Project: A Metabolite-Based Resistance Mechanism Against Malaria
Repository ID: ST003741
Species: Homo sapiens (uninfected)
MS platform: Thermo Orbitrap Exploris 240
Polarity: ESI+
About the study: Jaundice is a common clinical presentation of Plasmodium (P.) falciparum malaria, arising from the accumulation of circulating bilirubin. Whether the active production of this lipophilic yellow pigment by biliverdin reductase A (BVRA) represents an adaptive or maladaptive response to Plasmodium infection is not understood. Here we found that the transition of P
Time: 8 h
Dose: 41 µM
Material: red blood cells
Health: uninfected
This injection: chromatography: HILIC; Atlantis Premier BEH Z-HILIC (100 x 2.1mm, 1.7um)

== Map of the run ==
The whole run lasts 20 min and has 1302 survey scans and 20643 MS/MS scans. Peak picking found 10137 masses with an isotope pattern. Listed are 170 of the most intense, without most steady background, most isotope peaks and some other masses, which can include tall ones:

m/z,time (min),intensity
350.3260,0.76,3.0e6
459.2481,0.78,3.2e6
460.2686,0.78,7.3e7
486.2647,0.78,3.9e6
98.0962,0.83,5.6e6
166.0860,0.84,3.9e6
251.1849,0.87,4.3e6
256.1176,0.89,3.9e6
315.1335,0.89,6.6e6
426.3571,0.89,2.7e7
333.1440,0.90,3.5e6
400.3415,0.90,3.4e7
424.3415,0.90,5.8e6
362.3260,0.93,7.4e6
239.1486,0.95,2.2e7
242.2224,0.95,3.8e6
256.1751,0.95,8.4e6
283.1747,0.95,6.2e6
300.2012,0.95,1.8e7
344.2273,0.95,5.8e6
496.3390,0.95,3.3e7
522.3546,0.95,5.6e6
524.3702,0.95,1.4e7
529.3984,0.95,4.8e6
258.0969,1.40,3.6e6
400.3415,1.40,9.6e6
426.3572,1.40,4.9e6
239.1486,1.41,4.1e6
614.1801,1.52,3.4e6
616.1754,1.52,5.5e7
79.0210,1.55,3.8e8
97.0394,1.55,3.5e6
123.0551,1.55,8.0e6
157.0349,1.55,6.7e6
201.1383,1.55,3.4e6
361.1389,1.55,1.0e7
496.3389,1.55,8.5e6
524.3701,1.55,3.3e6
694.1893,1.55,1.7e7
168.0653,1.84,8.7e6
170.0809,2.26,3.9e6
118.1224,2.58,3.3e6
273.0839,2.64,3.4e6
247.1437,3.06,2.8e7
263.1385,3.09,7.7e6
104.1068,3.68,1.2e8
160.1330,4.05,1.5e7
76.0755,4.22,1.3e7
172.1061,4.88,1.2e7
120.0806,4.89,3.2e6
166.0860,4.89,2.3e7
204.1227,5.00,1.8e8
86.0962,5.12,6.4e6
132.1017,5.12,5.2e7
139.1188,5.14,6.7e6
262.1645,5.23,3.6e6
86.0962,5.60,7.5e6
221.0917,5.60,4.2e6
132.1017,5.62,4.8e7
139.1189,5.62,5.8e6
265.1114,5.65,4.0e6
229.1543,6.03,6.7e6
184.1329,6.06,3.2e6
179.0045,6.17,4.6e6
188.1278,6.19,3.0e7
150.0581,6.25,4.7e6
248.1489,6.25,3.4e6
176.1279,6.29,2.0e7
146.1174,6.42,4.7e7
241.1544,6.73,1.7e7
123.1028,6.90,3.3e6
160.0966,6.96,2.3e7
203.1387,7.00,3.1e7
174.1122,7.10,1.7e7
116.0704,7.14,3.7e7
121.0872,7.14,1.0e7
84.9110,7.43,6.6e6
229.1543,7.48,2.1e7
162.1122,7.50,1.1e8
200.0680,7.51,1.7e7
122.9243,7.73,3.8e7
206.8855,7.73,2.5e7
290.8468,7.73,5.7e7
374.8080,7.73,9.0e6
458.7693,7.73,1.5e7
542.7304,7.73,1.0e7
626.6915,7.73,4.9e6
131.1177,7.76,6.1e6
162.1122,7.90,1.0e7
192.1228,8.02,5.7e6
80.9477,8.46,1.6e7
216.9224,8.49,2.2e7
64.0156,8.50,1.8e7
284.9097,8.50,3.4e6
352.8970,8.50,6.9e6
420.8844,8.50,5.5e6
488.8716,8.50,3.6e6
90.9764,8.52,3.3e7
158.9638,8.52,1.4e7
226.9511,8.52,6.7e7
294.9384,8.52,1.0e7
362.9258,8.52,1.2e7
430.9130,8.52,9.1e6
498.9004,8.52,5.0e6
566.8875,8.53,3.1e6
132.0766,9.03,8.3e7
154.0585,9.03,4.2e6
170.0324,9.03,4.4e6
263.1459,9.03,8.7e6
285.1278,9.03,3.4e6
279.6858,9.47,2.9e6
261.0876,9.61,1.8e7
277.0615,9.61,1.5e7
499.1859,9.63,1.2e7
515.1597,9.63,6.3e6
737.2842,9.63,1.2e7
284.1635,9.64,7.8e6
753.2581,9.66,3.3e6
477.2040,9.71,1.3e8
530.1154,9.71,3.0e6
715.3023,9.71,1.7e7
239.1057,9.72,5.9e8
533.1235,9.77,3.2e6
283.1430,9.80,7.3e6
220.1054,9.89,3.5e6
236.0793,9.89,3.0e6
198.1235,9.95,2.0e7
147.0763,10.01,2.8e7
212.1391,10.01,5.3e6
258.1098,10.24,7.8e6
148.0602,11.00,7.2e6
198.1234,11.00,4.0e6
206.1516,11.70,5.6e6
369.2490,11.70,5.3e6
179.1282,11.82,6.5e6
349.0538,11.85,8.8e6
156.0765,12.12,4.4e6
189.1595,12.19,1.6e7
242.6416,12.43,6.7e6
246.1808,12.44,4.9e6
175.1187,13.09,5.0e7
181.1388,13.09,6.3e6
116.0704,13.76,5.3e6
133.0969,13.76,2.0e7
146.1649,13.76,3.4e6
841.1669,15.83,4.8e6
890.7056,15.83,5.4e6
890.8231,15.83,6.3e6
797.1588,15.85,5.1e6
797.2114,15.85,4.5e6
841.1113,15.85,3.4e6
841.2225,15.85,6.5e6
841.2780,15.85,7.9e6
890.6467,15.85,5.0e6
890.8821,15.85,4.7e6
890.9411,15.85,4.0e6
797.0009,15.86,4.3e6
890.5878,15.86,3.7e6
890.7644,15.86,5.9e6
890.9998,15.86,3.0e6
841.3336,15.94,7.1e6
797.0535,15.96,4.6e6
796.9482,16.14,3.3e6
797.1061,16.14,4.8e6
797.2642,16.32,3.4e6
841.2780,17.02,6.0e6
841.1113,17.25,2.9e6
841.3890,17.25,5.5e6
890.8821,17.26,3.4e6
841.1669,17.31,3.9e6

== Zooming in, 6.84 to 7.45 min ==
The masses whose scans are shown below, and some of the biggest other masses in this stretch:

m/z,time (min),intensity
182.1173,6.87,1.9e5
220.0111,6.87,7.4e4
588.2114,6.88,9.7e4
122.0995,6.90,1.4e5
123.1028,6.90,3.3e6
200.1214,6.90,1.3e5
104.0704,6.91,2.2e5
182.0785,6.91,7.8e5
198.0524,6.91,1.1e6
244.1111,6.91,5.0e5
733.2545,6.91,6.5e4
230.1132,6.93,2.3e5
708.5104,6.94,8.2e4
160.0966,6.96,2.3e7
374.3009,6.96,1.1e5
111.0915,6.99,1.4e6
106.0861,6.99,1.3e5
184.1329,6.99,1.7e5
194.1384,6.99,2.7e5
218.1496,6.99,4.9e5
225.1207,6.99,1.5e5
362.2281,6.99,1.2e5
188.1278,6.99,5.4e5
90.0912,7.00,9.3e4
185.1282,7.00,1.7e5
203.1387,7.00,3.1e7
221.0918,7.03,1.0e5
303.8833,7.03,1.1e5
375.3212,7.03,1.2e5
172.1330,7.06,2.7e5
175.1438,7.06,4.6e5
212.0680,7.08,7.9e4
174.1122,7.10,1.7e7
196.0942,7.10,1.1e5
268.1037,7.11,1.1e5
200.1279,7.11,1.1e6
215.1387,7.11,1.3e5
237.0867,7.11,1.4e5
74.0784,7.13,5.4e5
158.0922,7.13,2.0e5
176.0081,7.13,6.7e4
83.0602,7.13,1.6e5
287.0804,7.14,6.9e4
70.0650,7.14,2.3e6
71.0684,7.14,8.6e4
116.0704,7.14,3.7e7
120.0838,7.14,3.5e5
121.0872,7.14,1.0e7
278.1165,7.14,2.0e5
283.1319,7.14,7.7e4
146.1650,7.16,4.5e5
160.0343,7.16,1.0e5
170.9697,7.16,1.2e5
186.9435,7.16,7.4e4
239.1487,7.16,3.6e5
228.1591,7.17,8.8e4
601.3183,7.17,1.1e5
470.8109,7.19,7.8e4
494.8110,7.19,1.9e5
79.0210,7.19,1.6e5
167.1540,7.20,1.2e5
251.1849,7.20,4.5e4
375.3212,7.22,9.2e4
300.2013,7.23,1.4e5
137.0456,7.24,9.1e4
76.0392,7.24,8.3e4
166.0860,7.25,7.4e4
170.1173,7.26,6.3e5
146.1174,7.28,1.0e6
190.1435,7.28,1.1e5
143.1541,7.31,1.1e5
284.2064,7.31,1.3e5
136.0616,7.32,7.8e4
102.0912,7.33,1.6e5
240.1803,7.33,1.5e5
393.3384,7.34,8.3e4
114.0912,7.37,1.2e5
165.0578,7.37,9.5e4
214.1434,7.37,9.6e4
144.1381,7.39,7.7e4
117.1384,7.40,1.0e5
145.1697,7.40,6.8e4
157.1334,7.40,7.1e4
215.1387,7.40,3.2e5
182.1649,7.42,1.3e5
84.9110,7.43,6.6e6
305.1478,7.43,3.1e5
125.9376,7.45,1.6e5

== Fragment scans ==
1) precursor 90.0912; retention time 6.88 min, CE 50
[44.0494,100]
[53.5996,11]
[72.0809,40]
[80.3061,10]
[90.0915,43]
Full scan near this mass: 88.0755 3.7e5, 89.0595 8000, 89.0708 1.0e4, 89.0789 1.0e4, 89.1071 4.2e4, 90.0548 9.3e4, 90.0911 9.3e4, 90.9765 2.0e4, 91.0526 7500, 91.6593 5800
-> Likely formula C4H11NO ([M+H]+, ion C4H12NO+). Class: Organonitrogen compounds. The spectrum may be mixed.
Peak formulas, by exact mass: 90.0915 C4H12NO+ (precursor); 72.0809 C4H10N+ loss of H2O; 44.0494 C2H6N+ loss of C2H6O
Chance of each structure for C4H11NO [M+H]+: 0.38 Dimethylethanolamine, CN(C)CCO; 0.12 2-(ethylamino)ethanol, CCNCCO; 0.04 3-(methylamino)propan-1-ol, CNCCCO; 0.46 not listed

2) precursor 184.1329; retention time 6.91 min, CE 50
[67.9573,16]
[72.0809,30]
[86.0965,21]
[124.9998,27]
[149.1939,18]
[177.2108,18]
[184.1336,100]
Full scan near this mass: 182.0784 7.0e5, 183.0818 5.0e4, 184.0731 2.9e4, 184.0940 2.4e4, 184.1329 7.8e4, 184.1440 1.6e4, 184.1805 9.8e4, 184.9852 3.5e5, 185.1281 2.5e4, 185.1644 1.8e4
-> Likely formula C10H17NO2 ([M+H]+, ion C10H18NO2+). The spectrum may be mixed.

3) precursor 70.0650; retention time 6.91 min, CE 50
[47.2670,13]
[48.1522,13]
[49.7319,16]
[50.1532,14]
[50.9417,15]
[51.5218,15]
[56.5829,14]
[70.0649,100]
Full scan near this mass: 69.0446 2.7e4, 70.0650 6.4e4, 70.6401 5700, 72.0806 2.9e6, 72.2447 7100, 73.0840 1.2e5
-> Composition C4H8N+; not identified further. A better scan would help confirm this.

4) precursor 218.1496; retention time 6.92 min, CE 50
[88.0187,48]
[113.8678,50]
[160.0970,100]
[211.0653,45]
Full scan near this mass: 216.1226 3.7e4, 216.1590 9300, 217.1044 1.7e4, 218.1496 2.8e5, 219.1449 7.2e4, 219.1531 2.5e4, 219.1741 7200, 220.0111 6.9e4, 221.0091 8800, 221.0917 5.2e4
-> Best ion formula, uncertain: C9H20N3O3+. A better scan would help confirm this.
Peak formulas, by exact mass: 160.0970 C7H14NO3+ loss of C2H6N2

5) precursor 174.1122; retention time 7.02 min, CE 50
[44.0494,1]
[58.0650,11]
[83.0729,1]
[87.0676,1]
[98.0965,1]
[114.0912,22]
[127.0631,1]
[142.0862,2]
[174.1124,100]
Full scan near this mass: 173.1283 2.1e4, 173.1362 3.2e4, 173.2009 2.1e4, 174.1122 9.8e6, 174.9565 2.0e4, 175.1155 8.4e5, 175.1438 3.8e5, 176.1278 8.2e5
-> Composition C8H16NO3+; not identified further.
Peak formulas, by exact mass: 174.1124 C8H16NO3+ (precursor); 142.0862 C7H12NO2+ loss of CH4O; 114.0912 C6H12NO+ loss of C2H4O2; 98.0965 C6H12N+ loss of C2H4O3; 58.0650 C3H8N+ loss of C5H8O3; 44.0494 C2H6N+ loss of C6H10O3
Chance of each structure for C8H16NO3 [M]+: 0.12 COC(=O)C1CC(O)C[N+]1(C)C (in silico); 0.07 COC(=O)C1C(O)CC[N+]1(C)C (in silico); 0.81 not listed

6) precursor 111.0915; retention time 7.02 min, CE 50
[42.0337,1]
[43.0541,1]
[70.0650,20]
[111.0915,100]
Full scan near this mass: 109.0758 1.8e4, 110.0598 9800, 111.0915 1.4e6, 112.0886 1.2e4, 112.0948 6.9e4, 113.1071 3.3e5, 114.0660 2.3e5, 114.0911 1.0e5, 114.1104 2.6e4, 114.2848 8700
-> Composition C6H11N2+; not identified further.
Peak formulas, by exact mass: 111.0915 C6H11N2+ (precursor); 70.0650 C4H8N+ loss of C2H3N; 43.0541 C3H7+ loss of C3H4N2; 42.0337 C2H4N+ loss of C4H7N

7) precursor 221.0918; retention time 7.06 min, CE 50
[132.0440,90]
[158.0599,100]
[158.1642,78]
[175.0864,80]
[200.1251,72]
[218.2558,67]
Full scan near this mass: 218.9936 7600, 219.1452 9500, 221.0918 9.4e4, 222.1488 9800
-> Composition C11H13N2O3+; not identified further.
Peak formulas, by exact mass: 175.0864 C10H11N2O+ loss of CH2O2; 158.0599 C10H8NO+ loss of CH5NO2; 132.0440 C8H6NO+ loss of C3H7NO2
Chance of each structure for C11H12N2O3 [M+H]+: 0.22 Oxindolylalanine, NC(CC1C(=O)Nc2ccccc21)C(=O)O; 0.78 not listed

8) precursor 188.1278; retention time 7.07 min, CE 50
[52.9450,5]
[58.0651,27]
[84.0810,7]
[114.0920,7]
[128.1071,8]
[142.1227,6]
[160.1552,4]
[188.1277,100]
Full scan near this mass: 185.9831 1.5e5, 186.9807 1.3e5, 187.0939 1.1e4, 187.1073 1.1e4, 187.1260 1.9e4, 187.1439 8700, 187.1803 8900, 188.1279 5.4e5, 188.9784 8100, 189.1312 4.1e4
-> Composition C9H18NO3+; not identified further.
Peak formulas, by exact mass: 188.1277 C9H18NO3+ (precursor); 142.1227 C8H16NO+ loss of CH2O2; 128.1071 C7H14NO+ loss of C2H4O2; 114.0920 C6H12NO+ loss of C3H6O2; 84.0810 C5H10N+ loss of C4H8O3; 58.0651 C3H8N+ loss of C6H10O3
Chance of each structure for C9H18NO3 [M]+: 0.11 CC(=O)OC1CC[N+](C)(C)CCO1 (in silico); 0.04 COC(=O)C1(O)CC[N+](C)(C)CC1 (in silico); 0.85 not listed

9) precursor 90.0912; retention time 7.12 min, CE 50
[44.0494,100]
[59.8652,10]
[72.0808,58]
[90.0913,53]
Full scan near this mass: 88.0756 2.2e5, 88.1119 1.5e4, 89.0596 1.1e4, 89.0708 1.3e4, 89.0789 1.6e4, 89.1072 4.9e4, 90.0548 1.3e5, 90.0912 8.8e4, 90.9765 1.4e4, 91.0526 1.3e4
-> Likely formula C4H11NO ([M+H]+, ion C4H12NO+). Class: Organonitrogen compounds. The spectrum may be mixed.
Peak formulas, by exact mass: 90.0913 C4H12NO+ (precursor); 72.0808 C4H10N+ loss of H2O; 44.0494 C2H6N+ loss of C2H6O
Chance of each structure for C4H11NO [M+H]+: 0.27 2-(ethylamino)ethanol, CCNCCO; 0.25 Dimethylethanolamine, CN(C)CCO; 0.05 3-(methylamino)propan-1-ol, CNCCCO; 0.43 not listed

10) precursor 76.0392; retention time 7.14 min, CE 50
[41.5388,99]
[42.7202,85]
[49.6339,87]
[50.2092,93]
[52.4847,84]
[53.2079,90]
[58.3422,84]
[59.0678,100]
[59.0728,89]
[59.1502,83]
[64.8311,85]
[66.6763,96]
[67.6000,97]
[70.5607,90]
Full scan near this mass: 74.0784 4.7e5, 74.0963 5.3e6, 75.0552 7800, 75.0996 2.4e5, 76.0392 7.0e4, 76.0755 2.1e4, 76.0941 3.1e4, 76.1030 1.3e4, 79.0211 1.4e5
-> Best ion formula, uncertain: C2H6NO2+. Much of the strong signal is not assigned to this ion.

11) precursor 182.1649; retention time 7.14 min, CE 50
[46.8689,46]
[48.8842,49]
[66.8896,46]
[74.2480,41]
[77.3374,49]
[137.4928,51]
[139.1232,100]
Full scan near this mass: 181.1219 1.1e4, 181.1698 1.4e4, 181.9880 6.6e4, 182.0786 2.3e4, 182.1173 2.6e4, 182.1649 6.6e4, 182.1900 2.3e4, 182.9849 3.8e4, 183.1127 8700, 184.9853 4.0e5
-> Composition C10H20N3+; not identified further. A better scan would help confirm this. Much of the strong signal is not assigned to this ion. The spectrum may be mixed.

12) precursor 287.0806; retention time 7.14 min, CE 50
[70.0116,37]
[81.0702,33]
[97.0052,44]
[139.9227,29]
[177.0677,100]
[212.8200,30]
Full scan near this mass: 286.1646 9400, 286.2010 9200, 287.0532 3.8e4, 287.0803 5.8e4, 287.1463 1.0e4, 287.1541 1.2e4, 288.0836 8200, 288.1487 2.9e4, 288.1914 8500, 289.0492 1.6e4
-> Likely CCC1(COP(C)(=O)OC)COP(C)(=O)OC1 (C9H20O6P2, [M+H]+). The spectrum may be mixed.
Peak formulas, by exact mass: 177.0677 C7H14O3P+ (piece *CC1(CC)COP(C)(=O)OC1); 97.0052 CH6O3P+ loss of C8H15O3P; 81.0702 C6H9+
Chance of each structure for C9H20O6P2 [M+H]+: 0.70 CCC1(COP(C)(=O)OC)COP(C)(=O)OC1; 0.30 not listed

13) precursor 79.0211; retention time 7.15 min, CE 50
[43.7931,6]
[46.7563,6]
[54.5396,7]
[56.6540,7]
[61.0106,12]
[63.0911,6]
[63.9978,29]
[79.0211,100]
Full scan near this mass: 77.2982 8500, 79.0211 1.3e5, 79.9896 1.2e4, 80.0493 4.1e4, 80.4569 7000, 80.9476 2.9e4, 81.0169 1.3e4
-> [M+H]+ of C2H6OS; a weak lead is Dimethyl sulfoxide, C[S+](C)[O-] or something close to it.
Peak formulas, by exact mass: 79.0211 C2H7OS+ (precursor); 61.0106 C2H5S+ loss of H2O
Chance of each structure for C2H6OS [M+H]+: 0.43 Dimethyl sulfoxide, C[S+](C)[O-]; 0.10 2-Mercaptoethanol, OCCS; 0.06 1-sulfanylethanol, CC(O)S; 0.41 not listed

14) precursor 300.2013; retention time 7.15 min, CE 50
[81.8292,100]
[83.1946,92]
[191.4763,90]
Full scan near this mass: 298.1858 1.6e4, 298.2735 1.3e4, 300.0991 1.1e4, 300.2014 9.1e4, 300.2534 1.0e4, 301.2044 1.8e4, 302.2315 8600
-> Best ion formula, uncertain: C12H30NO7+. This ion alone may not settle the call. Much of the strong signal is not assigned to this ion.

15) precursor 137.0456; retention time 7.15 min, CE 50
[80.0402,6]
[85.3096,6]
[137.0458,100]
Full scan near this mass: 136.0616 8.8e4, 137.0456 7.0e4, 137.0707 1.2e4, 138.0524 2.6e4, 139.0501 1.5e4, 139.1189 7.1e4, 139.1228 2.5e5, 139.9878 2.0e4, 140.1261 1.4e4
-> Composition C5H5N4O+; not identified further. A better scan would help confirm this.

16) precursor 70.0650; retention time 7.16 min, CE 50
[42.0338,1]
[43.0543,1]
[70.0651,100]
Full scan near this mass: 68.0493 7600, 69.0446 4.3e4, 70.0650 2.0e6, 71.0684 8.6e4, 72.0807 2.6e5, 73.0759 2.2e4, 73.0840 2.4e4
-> Likely formula C4H7N ([M+H]+, ion C4H8N+).
Peak formulas, by exact mass: 70.0651 C4H8N+ (precursor); 43.0543 C3H7+ loss of HCN; 42.0338 C2H4N+ loss of C2H4
Chance of each structure for C4H7N [M+H]+: 0.17 Butyronitrile, CCCC#N; 0.05 2-methylcyclopropan-1-imine, CC1CC1=N; 0.04 Isobutyronitrile, CC(C)C#N; 0.74 not listed

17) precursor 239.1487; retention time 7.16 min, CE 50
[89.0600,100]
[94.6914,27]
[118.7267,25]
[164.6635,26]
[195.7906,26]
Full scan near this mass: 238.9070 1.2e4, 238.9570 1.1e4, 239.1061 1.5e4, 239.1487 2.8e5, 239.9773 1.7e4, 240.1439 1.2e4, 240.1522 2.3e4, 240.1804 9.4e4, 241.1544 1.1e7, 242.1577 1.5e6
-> Composition C10H23O6+; not identified further. A better scan would help confirm this. Much of the strong signal is not assigned to this ion.

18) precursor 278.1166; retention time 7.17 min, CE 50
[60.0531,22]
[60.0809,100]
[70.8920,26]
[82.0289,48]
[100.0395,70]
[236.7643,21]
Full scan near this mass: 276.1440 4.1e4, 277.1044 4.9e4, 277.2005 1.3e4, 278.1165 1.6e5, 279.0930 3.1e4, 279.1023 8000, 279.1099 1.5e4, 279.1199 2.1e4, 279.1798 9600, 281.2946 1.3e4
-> Best ion formula, uncertain: C10H20N3O4S+.
Peak formulas, by exact mass: 100.0395 C4H6NO2+ loss of C6H14N2O2S; 82.0289 C4H4NO+ loss of C6H16N2O3S; 60.0809 C3H10N+

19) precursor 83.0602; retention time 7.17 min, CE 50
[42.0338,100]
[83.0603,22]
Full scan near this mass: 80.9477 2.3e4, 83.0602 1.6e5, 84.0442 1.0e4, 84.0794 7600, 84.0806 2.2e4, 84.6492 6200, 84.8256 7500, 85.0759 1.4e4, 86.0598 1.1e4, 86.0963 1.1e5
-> Composition C4H7N2+; not identified further. A better scan would help confirm this.
Peak formulas, by exact mass: 83.0603 C4H7N2+ (precursor); 42.0338 C2H4N+ loss of C2H3N

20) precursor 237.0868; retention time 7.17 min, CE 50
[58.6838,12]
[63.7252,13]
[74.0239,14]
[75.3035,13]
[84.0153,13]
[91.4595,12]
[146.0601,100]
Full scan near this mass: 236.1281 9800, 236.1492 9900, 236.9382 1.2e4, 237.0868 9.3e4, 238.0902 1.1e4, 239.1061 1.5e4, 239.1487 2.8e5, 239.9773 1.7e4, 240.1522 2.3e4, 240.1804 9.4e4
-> Best ion formula, uncertain: C11H13N2O4+.
Peak formulas, by exact mass: 146.0601 C9H8NO+ loss of C2H5NO3; 74.0239 C2H4NO2+ loss of C9H9NO2
Chance of each structure for C11H12N2O4 [M+H]+: 0.37 Formylkynurenine, NC(CC(=O)c1ccccc1NC=O)C(=O)O; 0.04 2-amino-3-[(3S)-3-hydroperoxyindol-3-yl]propanoic acid, NC(CC1(OO)C=Nc2ccccc21)C(=O)O; 0.59 not listed

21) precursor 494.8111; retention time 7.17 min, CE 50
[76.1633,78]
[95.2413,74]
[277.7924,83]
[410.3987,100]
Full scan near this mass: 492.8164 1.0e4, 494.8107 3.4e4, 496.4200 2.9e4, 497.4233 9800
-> Likely inorganic or metal-containing ion. A better scan would help confirm this.

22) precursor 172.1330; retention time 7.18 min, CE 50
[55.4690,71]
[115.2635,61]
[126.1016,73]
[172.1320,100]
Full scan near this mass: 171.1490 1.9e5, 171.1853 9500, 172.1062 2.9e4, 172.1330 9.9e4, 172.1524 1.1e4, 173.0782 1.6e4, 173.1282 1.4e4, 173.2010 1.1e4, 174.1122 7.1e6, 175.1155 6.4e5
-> Composition C9H18NO2+; not identified further. A better scan would help confirm this. Much of the strong signal is not assigned to this ion.

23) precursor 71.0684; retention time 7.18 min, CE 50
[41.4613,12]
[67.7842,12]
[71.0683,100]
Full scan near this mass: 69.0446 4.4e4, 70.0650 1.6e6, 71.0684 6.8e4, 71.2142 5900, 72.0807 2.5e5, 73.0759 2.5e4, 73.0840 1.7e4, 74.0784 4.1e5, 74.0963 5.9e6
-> Composition C4H8N+; not identified further. What was isolated is the M+1 isotope of that ion.

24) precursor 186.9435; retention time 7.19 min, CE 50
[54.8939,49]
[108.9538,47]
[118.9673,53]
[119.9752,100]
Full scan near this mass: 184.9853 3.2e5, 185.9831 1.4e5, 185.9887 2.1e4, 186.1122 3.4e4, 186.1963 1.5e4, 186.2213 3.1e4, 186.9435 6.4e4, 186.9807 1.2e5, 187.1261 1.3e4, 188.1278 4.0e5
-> Likely inorganic or metal-containing ion. The spectrum may be mixed.

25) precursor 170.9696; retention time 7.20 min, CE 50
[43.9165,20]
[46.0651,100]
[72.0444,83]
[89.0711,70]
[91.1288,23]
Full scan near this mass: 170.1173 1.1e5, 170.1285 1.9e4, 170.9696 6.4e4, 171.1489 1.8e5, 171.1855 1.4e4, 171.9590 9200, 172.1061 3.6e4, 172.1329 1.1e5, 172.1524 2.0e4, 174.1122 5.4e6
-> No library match. Formula: undetermined. The spectrum may be mixed.

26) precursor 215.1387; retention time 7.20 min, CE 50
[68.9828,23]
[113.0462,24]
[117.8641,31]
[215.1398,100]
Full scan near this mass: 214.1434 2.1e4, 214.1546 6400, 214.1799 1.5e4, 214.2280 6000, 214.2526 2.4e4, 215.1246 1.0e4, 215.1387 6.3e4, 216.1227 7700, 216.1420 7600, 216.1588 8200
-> Composition C10H19N2O3+; not identified further. A better scan would help confirm this.

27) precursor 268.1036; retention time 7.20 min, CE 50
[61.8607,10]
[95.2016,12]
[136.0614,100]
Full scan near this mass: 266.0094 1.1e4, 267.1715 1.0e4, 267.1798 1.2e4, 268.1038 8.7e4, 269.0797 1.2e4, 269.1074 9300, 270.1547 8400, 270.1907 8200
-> Composition C10H14N5O4+; not identified further. A better scan would help confirm this.
Peak formulas, by exact mass: 136.0614 C5H6N5+ loss of C5H8O4
Chance of each structure for C10H13N5O4 [M+H]+: 0.17 2-(hydroxymethyl)-5-(2-imino-1H-purin-9-yl)oxolane-3,4-diol, N=c1nc2c(c[nH]1)ncn2C1OC(CO)C(O)C1O; 0.05 Adenosine, Nc1ncnc2c1ncn2C1OC(CO)C(O)C1O; 0.05 2-(6-aminopurin-9-yl)oxane-3,4,5-triol, Nc1ncnc2c1ncn2C1OCC(O)C(O)C1O; 0.73 not listed

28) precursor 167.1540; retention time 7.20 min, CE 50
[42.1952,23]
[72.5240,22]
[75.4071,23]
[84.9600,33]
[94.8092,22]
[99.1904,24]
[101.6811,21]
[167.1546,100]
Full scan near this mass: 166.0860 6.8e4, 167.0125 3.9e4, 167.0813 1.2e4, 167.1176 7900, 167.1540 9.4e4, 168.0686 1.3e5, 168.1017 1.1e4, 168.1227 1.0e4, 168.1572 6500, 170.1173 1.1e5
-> Composition C10H19N2+; not identified further. This ion alone may not settle the call. Much of the strong signal is not assigned to this ion.

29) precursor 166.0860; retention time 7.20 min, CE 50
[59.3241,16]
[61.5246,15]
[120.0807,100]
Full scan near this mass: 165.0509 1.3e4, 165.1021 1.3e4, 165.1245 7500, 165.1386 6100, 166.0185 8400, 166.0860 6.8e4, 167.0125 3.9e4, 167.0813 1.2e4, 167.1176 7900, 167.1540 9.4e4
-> Likely formula C9H11NO2 ([M+H]+, ion C9H12NO2+). A better scan would help confirm this.
Peak formulas, by exact mass: 120.0807 C8H10N+ loss of CH2O2
Chance of each structure for C9H11NO2 [M+H]+: 0.13 Phenylalanine, NC(Cc1ccccc1)C(=O)O; 0.87 not listed

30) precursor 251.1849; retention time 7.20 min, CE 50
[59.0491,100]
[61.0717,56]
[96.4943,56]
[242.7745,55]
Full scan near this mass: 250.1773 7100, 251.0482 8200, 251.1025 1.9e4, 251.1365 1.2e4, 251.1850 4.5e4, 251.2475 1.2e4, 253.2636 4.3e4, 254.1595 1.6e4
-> Best ion formula, uncertain: C12H27O5+. Much of the strong signal is not assigned to this ion. The spectrum may be mixed.

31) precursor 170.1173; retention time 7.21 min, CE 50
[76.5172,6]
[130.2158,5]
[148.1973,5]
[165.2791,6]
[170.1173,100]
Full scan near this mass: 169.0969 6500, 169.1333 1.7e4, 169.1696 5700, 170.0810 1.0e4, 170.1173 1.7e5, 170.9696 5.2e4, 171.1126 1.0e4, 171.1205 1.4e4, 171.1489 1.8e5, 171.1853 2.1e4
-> Composition C9H16NO2+; not identified further. A better scan would help confirm this.

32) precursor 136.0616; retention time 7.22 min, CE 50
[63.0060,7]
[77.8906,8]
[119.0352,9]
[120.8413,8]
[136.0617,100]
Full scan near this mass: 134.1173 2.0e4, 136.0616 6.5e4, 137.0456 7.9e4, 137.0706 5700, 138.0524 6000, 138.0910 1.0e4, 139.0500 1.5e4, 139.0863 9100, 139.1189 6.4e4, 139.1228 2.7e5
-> Composition C5H6N5+; not identified further.

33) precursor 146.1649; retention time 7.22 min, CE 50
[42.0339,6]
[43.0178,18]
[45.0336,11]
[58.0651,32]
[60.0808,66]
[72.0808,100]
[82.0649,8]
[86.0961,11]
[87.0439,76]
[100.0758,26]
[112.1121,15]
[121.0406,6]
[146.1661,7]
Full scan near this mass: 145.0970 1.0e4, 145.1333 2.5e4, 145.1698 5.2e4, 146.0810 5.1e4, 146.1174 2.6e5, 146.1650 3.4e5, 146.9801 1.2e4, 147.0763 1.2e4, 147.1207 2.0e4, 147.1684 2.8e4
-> Likely spermidine, NCCCCNCCCN (C7H19N3, [M+H]+). The spectrum may be mixed.
Peak formulas, by exact mass: 146.1661 C7H20N3+ (precursor); 86.0961 C5H12N+ loss of C2H8N2; 72.0808 C4H10N+ (piece *CCCCN); 60.0808 C3H10N+ loss of C4H10N2; 58.0651 C3H8N+ loss of C4H12N2; 42.0339 C2H4N+
Chance of each structure for C7H19N3 [M+H]+: 0.90 spermidine, NCCCCNCCCN; 0.10 not listed

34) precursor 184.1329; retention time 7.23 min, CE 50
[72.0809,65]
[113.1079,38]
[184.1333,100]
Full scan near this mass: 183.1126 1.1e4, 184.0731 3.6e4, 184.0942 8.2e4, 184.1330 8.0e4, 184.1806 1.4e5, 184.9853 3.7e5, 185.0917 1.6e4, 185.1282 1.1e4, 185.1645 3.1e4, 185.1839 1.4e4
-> Likely formula C10H17NO2 ([M+H]+, ion C10H18NO2+). The spectrum may be mixed.
Peak formulas, by exact mass: 184.1333 C10H18NO2+ (precursor); 72.0809 C4H10N+ loss of C6H8O2

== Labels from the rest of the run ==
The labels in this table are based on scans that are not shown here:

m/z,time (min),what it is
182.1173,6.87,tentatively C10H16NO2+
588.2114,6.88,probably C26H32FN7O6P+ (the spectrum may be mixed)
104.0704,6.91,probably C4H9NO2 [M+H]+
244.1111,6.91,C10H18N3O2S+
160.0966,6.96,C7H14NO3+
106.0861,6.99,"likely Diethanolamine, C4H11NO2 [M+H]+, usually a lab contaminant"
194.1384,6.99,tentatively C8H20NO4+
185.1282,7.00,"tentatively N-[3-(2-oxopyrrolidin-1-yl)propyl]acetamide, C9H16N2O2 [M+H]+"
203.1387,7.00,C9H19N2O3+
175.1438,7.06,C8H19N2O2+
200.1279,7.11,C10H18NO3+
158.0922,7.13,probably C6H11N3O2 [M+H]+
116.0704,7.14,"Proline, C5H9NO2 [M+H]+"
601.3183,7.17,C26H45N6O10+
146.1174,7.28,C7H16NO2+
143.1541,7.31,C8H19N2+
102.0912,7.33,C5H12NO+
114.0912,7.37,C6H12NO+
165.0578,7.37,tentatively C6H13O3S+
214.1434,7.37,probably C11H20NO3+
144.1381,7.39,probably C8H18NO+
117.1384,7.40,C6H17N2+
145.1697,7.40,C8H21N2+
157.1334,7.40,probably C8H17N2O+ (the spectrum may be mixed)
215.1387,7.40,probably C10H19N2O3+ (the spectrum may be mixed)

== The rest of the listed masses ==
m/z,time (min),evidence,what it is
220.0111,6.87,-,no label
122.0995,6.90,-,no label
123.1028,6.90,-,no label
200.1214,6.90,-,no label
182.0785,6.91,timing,probably [M+Na]+ of the molecule that gives 160.0966 (C7H13NO3)
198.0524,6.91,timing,probably [M+K]+ of the molecule that gives 160.0966 (C7H13NO3)
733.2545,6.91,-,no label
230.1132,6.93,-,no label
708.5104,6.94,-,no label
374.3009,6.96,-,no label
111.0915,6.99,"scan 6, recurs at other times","C6H11N2+ (perhaps background, or a peak's tail)"
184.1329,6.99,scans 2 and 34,probably C10H17NO2 [M+H]+ (the spectrum may be mixed)
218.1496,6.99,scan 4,tentatively C9H20N3O3+
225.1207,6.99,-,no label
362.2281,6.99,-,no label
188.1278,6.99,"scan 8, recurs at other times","C9H18NO3+ (perhaps background, or a peak's tail)"
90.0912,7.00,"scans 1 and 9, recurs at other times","probably C4H11NO [M+H]+ (the spectrum may be mixed) (perhaps background, or a peak's tail)"
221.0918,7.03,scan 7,C11H13N2O3+
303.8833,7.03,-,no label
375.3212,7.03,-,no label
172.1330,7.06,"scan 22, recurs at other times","probably C9H18NO2+ (the spectrum may be mixed) (perhaps background, or a peak's tail)"
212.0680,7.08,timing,probably [M+K]+ of the molecule that gives 174.1122 (C8H15NO3)
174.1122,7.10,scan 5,"C8H16NO3+, which with 196.0942 and 212.0680 fits [M+H]+ of C8H15NO3"
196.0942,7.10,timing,probably [M+Na]+ of the molecule that gives 174.1122 (C8H15NO3)
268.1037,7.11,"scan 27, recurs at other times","probably C10H14N5O4+ (perhaps background, or a peak's tail)"
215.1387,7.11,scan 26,probably C10H19N2O3+
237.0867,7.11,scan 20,tentatively C11H13N2O4+
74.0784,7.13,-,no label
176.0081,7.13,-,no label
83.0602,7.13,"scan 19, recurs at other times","probably C4H7N2+ (perhaps background, or a peak's tail)"
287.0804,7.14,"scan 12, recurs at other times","likely CCC1(COP(C)(=O)OC)COP(C)(=O)OC1, C9H20O6P2 [M+H]+ (the spectrum may be mixed), usually a lab contaminant (perhaps background, or a peak's tail)"
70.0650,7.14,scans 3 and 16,probably C4H7N [M+H]+
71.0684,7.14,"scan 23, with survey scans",probably an isotope peak of 70.0650
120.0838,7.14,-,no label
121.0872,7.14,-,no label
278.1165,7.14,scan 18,tentatively C10H20N3O4S+
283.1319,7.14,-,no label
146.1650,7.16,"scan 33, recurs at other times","likely spermidine, C7H19N3 [M+H]+ (the spectrum may be mixed) (perhaps background, or a peak's tail)"
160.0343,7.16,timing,probably [M+2Na-H]+ of the molecule that gives 116.0704 (Proline)
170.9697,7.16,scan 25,no label
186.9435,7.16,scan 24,probably an inorganic or metal-containing ion
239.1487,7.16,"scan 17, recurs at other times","probably C10H23O6+ (the spectrum may be mixed) (perhaps background, or a peak's tail)"
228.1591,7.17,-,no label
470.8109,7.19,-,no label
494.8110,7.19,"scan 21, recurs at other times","probably an inorganic or metal-containing ion (perhaps background, or a peak's tail)"
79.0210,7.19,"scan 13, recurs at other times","tentatively Dimethyl sulfoxide or an isomer, C2H6OS [M+H]+, usually a lab contaminant (perhaps background, or a peak's tail)"
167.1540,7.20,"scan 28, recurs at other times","probably C10H19N2+ (the spectrum may be mixed) (perhaps background, or a peak's tail)"
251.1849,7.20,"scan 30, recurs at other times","tentatively C12H27O5+ (the spectrum may be mixed) (perhaps background, or a peak's tail)"
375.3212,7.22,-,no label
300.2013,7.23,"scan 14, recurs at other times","tentatively C12H30NO7+ (the spectrum may be mixed) (perhaps background, or a peak's tail)"
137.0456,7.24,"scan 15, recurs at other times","probably C5H5N4O+ (perhaps background, or a peak's tail)"
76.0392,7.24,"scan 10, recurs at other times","tentatively C2H6NO2+ (the spectrum may be mixed) (perhaps background, or a peak's tail)"
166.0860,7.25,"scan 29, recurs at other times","probably C9H11NO2 [M+H]+ (perhaps background, or a peak's tail)"
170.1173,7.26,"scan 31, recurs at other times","probably C9H16NO2+ (perhaps background, or a peak's tail)"
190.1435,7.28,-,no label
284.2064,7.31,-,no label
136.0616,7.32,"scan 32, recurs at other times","probably C5H6N5+ (perhaps background, or a peak's tail)"
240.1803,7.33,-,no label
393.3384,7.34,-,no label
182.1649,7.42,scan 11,probably C10H20N3+ (the spectrum may be mixed)
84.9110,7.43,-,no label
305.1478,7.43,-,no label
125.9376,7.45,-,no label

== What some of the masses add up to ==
- At 6.96 min, 3 masses probably come from one molecule, C7H13NO3: 160.0966 [M+H]+, 182.0785 [M+Na]+ and 198.0524 [M+K]+.
- At 7.10 min, 3 masses probably come from one molecule, C8H15NO3: 174.1122 [M+H]+, 196.0942 [M+Na]+ and 212.0680 [M+K]+.
- At 7.14 min, 2 masses probably come from one molecule, Proline (C5H9NO2): 116.0704 [M+H]+ and 160.0343 [M+2Na-H]+.